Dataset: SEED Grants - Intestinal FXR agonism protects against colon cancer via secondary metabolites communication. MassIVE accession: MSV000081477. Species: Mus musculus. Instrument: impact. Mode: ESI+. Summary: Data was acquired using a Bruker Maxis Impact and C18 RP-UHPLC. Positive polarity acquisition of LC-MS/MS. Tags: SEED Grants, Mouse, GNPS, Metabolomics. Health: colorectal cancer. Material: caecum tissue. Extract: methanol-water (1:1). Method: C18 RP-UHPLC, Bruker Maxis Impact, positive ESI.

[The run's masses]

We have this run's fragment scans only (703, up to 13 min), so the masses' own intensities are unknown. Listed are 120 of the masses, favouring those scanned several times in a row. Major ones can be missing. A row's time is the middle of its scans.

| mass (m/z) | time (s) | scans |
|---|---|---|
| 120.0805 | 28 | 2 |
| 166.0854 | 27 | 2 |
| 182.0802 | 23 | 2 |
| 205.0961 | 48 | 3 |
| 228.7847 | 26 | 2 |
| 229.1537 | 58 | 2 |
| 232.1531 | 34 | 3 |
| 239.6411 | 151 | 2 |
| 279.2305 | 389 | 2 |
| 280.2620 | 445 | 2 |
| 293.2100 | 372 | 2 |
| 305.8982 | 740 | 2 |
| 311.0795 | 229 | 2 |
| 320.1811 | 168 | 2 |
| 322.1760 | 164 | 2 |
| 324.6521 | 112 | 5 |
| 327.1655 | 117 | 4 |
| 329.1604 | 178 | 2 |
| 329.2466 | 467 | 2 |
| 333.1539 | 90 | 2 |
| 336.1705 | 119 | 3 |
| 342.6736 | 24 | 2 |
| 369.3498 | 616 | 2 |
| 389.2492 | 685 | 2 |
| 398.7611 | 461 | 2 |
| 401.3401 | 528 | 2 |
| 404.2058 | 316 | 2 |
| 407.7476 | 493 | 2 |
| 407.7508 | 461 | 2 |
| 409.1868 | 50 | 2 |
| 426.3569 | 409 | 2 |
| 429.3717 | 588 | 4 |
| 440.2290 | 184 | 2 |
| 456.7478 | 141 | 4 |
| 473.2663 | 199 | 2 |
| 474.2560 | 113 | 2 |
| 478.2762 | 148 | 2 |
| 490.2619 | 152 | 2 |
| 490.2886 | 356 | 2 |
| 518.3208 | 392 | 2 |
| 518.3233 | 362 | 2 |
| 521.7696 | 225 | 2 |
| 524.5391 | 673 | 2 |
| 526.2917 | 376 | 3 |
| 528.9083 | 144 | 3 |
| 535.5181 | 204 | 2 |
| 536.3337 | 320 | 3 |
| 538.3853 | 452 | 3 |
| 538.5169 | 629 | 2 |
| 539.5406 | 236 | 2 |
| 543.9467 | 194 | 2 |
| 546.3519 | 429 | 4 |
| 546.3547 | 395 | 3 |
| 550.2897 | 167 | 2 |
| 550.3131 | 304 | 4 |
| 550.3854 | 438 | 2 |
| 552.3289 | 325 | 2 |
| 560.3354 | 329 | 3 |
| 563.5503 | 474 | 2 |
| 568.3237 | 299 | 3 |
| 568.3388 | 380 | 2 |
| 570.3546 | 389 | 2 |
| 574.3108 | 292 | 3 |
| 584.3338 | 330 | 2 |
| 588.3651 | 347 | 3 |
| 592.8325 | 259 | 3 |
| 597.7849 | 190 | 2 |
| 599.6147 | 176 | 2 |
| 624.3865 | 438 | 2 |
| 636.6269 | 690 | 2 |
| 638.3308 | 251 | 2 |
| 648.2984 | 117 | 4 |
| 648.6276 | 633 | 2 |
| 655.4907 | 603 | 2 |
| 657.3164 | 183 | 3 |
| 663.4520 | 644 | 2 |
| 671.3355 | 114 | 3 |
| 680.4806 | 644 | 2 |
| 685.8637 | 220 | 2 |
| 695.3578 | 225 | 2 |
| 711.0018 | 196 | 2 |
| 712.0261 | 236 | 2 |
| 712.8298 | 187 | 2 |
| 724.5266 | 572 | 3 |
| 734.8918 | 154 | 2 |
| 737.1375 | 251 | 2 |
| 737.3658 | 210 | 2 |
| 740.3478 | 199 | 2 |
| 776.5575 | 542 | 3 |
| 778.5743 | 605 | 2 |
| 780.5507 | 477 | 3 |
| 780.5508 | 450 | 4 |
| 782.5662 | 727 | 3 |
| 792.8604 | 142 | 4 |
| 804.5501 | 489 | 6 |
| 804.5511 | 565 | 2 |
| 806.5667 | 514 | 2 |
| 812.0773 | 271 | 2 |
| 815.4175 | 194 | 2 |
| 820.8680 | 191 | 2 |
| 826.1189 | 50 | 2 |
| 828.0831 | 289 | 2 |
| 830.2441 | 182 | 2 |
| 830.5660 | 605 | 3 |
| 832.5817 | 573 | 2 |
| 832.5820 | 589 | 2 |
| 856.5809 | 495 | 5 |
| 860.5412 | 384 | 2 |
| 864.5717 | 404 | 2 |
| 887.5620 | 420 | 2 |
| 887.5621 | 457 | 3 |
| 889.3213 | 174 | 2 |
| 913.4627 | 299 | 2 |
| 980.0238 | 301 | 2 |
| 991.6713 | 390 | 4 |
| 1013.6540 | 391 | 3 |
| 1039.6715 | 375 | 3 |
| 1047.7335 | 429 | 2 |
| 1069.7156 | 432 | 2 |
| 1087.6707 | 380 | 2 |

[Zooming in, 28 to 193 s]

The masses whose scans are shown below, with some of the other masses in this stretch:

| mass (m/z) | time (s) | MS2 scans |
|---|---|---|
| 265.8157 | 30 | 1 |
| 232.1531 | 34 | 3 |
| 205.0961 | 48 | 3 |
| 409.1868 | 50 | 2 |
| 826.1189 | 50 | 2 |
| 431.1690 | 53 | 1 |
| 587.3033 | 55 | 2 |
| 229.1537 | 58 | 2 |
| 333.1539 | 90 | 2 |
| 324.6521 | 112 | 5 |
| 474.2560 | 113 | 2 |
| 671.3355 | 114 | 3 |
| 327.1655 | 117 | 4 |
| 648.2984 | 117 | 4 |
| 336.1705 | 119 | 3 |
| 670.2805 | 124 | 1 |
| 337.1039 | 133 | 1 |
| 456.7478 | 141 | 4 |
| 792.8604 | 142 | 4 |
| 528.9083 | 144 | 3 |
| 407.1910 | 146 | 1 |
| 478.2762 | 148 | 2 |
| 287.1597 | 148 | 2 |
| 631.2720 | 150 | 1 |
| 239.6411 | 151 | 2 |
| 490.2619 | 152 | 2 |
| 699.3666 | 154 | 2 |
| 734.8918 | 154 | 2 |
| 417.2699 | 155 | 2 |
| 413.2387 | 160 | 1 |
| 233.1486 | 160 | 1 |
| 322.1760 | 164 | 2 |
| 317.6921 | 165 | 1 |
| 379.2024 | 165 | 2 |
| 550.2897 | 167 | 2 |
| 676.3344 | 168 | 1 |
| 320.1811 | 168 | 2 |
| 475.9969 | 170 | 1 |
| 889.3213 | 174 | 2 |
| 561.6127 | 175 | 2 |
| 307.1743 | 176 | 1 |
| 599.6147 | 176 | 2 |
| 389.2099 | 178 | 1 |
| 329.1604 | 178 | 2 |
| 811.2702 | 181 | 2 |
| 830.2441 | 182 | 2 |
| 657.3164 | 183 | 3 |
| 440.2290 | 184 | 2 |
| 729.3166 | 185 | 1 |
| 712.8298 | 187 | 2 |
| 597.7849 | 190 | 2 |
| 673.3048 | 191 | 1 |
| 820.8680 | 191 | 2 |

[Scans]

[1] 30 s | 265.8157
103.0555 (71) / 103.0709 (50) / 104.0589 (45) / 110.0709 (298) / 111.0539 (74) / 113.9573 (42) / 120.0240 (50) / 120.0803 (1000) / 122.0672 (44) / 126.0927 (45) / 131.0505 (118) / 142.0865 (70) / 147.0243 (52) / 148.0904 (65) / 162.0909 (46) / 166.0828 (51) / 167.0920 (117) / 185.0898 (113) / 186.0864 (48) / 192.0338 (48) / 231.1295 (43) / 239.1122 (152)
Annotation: Ion formula probably C4BrCl2KNO+. Some main peaks are unassigned, so the spectrum may be mixed.

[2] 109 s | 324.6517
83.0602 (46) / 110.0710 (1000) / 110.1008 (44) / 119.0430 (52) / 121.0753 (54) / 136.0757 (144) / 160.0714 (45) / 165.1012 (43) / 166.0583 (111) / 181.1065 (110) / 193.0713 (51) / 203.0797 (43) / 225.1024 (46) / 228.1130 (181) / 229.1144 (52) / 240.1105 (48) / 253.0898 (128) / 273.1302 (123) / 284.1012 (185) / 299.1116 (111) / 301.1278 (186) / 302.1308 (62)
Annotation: Low-mass fragments fit 121.0753 C7H9N2+. No formula scored well. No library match.

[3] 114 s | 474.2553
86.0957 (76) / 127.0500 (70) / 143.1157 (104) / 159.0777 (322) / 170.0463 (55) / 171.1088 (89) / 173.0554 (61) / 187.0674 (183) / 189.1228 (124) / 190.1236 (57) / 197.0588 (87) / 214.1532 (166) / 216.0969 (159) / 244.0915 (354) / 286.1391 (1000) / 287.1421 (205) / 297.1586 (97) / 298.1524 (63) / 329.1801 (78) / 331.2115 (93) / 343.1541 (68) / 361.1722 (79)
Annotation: Ion formula probably C20H36N5O8+.
Peak assignments:
  86.0957 C5H12N+
  127.0500 C5H7N2O2+
  159.0777 C9H9N3+•
  173.0554 C6H9N2O4+
  189.1228 C8H17N2O3+
  197.0588 C13H9O2+
  214.1532 C10H20N3O2+
  216.0969 C8H14N3O4+
  244.0915 C9H14N3O5+
  286.1391 C12H20N3O5+
  297.1586 C18H21N2O2+
  329.1801 C14H25N4O5+
  361.1722 C14H25N4O7+

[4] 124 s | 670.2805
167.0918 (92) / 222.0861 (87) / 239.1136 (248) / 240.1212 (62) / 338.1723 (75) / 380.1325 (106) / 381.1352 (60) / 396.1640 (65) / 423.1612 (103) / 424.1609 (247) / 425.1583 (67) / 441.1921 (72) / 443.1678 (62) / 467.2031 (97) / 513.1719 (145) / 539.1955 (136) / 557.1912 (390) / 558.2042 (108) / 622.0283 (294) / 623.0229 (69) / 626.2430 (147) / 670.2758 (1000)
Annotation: C29H41N7NaO10+; most likely C29H41N7O10 as [M+Na]+. No structure assigned. Likely class: Polypeptides. This ion alone may not settle the call.
Peak assignments:
  222.0861 C10H12N3O3+
  626.2430 C28H37N5NaO10+
  670.2758 C29H41N7NaO10+ precursor

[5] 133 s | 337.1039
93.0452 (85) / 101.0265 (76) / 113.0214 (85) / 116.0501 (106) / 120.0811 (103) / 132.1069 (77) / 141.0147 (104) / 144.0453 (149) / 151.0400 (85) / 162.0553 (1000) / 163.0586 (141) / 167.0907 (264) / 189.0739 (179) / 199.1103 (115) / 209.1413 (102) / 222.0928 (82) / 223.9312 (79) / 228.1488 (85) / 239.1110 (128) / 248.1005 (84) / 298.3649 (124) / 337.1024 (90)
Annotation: Low-mass fragments fit 120.0811 C8H10N+, 116.0501 C8H6N+. No formula scored well. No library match.

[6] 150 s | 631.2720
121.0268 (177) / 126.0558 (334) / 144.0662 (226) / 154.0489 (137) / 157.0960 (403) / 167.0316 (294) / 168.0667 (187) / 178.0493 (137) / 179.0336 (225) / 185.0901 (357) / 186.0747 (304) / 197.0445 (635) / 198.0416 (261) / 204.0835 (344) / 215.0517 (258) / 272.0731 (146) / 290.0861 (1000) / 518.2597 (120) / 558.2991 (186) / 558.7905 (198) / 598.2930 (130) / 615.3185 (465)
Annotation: No formula scored well. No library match.

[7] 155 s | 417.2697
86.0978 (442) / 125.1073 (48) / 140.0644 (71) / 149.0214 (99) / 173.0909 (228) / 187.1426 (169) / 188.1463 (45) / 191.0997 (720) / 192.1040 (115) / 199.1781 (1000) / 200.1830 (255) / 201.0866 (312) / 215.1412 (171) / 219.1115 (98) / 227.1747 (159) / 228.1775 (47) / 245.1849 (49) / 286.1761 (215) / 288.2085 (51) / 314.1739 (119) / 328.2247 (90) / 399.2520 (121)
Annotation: C19H37N4O6+; most likely C19H36N4O6 as [M+H]+. No structure assigned.

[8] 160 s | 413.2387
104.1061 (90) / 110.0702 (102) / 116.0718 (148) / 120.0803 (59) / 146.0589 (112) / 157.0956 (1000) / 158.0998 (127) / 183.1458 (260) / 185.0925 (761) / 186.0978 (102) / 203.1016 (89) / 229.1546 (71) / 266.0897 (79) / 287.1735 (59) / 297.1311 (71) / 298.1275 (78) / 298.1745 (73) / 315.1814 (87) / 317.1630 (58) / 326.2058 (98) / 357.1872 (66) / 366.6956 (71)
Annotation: Low-mass fragments fit 120.0803 C8H10N+, 104.1061 C5H14NO+. No formula scored well. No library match.

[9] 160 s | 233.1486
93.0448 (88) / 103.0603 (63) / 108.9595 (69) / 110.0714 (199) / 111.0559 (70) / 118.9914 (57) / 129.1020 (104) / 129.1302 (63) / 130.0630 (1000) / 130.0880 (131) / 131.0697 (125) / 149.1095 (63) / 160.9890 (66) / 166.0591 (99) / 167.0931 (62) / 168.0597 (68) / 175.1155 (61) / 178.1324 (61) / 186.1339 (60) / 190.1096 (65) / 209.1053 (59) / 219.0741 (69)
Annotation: Ion formula probably C10H21N2O4+. Likely class: Carboxylic acids and derivatives.
Peak assignments:
  93.0448 C5H5N2+
  111.0559 C5H7N2O+
  129.1020 C6H13N2O+
  131.0697 C6H11O3+

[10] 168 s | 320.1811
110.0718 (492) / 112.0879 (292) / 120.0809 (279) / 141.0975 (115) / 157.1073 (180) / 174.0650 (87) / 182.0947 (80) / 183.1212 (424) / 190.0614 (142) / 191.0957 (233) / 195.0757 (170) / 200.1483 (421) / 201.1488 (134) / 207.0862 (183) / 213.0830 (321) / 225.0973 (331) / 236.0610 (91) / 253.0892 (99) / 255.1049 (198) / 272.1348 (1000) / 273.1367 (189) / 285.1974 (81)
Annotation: Low-mass fragments fit 157.1073 C6H13N4O+, 120.0809 C8H10N+. Possible markers: 120.0809 (phenylalanine immonium). No formula scored well. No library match.

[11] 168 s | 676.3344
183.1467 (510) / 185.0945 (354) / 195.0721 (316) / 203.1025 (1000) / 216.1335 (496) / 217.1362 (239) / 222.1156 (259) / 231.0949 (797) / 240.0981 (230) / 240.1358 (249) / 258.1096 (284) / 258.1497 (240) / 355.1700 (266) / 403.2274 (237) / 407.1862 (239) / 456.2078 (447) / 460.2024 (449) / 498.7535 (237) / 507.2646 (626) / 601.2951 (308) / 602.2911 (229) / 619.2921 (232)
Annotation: No formula scored well. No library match.

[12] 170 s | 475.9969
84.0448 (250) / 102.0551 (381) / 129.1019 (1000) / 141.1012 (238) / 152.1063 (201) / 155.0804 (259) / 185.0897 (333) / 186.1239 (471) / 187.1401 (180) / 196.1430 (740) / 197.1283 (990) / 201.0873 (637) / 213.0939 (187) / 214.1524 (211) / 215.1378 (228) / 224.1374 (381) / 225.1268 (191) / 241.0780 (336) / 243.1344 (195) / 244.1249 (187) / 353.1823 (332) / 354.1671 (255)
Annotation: Low-mass fragments fit 102.0551 C4H8NO2+, 84.0448 C4H6NO+. Possible markers: 84.0448 (glutamate or glutamine fragment). No formula scored well. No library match.

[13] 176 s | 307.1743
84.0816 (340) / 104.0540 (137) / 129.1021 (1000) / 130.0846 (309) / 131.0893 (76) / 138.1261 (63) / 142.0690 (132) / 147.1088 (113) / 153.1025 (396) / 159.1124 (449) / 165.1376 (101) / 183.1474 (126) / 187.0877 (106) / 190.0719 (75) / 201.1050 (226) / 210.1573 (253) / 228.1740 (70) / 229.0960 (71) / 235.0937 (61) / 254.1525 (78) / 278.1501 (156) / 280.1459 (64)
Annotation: Low-mass fragments fit 165.1376 C10H17N2+, 153.1025 C8H13N2O+, 84.0816 C5H10N+. Possible markers: 84.0816 (lysine or pipecolate immonium). No formula scored well. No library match.

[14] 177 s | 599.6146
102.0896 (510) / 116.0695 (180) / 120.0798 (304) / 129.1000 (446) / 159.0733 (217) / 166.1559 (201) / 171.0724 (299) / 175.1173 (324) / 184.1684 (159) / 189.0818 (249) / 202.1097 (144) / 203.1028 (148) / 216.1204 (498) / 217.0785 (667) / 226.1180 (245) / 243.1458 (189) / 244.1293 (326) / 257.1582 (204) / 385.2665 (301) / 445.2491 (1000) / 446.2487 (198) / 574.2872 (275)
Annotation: Low-mass fragments fit 120.0798 C8H10N+, 116.0695 C5H10NO2+. Possible markers: 120.0798 (phenylalanine immonium). No formula scored well. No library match.

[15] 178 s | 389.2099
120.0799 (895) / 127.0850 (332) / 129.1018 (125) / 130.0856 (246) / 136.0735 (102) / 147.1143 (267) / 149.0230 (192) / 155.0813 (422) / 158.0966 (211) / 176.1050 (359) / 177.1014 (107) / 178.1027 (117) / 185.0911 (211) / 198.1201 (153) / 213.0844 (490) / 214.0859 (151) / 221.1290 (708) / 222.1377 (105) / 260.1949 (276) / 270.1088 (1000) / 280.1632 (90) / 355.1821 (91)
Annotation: Low-mass fragments fit 158.0966 C11H12N+, 120.0799 C8H10N+. Possible markers: 120.0799 (phenylalanine immonium). No formula scored well. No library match.

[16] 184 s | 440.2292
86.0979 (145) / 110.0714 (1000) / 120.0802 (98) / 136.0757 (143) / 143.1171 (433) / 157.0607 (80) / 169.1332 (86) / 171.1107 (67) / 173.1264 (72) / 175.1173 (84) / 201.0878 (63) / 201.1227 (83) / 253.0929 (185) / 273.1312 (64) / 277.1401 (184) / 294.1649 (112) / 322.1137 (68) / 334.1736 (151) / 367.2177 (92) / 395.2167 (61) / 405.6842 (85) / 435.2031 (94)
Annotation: Low-mass fragments fit 136.0757 C8H10NO+, 120.0802 C8H10N+. No formula scored well. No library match.

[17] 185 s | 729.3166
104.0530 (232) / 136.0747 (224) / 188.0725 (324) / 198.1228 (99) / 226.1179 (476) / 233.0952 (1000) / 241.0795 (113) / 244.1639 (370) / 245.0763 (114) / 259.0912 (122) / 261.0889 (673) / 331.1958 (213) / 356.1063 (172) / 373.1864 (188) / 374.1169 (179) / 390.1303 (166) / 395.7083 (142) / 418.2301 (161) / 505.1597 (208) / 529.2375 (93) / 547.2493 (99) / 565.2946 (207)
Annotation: No formula scored well. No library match.

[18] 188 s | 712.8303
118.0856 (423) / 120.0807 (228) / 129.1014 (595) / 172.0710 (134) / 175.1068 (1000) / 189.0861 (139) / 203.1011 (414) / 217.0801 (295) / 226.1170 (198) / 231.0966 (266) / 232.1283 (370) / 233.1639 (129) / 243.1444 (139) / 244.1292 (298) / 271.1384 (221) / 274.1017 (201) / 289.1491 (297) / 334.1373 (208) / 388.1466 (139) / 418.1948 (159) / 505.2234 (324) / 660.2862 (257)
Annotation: Low-mass fragments fit 120.0807 C8H10N+, 118.0856 C5H12NO2+. Possible markers: 120.0807 (phenylalanine immonium). No formula scored well. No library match.

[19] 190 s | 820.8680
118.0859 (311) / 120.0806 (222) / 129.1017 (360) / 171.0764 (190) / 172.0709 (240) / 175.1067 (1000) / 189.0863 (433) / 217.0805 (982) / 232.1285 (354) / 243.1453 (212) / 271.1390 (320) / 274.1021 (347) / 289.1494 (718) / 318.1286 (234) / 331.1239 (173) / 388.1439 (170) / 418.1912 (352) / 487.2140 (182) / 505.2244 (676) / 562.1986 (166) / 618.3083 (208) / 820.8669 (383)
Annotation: Low-mass fragments fit 120.0806 C8H10N+, 118.0859 C5H12NO2+. Possible markers: 120.0806 (phenylalanine immonium). No formula scored well. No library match.

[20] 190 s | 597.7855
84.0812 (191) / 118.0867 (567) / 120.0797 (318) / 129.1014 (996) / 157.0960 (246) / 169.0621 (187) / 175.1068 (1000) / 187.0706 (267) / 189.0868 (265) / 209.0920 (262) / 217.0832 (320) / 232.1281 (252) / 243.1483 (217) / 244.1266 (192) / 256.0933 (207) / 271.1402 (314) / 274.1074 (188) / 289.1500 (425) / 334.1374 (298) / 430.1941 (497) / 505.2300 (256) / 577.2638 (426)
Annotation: Low-mass fragments fit 118.0867 C5H12NO2+, 84.0812 C5H10N+. Possible markers: 84.0812 (lysine or pipecolate immonium). No formula scored well. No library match.

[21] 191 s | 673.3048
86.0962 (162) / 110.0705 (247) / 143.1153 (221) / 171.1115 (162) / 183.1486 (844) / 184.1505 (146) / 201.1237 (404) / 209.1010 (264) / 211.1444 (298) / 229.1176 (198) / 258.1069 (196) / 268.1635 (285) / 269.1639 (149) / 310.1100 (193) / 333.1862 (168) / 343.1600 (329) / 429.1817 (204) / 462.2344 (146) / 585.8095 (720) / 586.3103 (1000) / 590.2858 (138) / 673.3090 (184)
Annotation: Low-mass fragments fit 110.0705 C5H8N3+, 86.0962 C5H12N+. Possible markers: 110.0705 (histidine immonium), 86.0962 (leucine or isoleucine immonium). No formula scored well. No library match.

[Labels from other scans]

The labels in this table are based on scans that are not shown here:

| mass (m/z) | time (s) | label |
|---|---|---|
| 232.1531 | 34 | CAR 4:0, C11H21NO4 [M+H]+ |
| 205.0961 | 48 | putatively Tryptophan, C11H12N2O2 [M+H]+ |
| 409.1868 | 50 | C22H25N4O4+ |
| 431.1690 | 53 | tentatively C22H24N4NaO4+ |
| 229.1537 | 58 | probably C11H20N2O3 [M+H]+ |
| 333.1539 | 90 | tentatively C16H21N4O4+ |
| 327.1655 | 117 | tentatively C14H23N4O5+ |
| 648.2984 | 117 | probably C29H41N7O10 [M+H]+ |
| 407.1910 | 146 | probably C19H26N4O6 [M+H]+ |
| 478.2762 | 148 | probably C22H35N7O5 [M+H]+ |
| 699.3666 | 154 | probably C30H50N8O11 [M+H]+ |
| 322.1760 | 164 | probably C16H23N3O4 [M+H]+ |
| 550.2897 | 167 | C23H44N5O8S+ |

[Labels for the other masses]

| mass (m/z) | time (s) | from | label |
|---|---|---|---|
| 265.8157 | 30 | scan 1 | tentatively C4BrCl2KNO+ (the spectrum may be mixed) |
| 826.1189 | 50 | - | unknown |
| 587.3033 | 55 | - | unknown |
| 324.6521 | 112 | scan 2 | unknown |
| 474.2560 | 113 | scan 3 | tentatively C20H36N5O8+ |
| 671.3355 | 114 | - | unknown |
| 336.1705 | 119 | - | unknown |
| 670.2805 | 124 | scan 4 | probably C29H41N7O10 [M+Na]+ |
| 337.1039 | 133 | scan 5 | unknown |
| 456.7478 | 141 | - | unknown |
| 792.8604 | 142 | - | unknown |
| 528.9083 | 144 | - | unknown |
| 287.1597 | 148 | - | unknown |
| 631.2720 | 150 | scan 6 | unknown |
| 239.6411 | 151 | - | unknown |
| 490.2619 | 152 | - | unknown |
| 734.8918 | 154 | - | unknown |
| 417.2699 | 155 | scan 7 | probably C19H36N4O6 [M+H]+ |
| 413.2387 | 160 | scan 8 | unknown |
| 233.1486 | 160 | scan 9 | tentatively C10H21N2O4+ |
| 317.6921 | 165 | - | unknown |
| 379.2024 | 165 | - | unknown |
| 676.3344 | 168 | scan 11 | unknown |
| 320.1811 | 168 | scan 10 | unknown |
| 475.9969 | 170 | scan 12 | unknown |
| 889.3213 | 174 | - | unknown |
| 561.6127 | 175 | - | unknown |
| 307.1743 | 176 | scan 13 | unknown |
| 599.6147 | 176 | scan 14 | unknown |
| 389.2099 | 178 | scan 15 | unknown |
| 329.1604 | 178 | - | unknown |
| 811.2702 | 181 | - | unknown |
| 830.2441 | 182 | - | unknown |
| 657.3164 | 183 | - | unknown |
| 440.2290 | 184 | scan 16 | unknown |
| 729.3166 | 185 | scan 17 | unknown |
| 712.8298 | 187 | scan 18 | unknown |
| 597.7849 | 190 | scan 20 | unknown |
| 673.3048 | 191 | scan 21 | unknown |
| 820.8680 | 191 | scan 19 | unknown |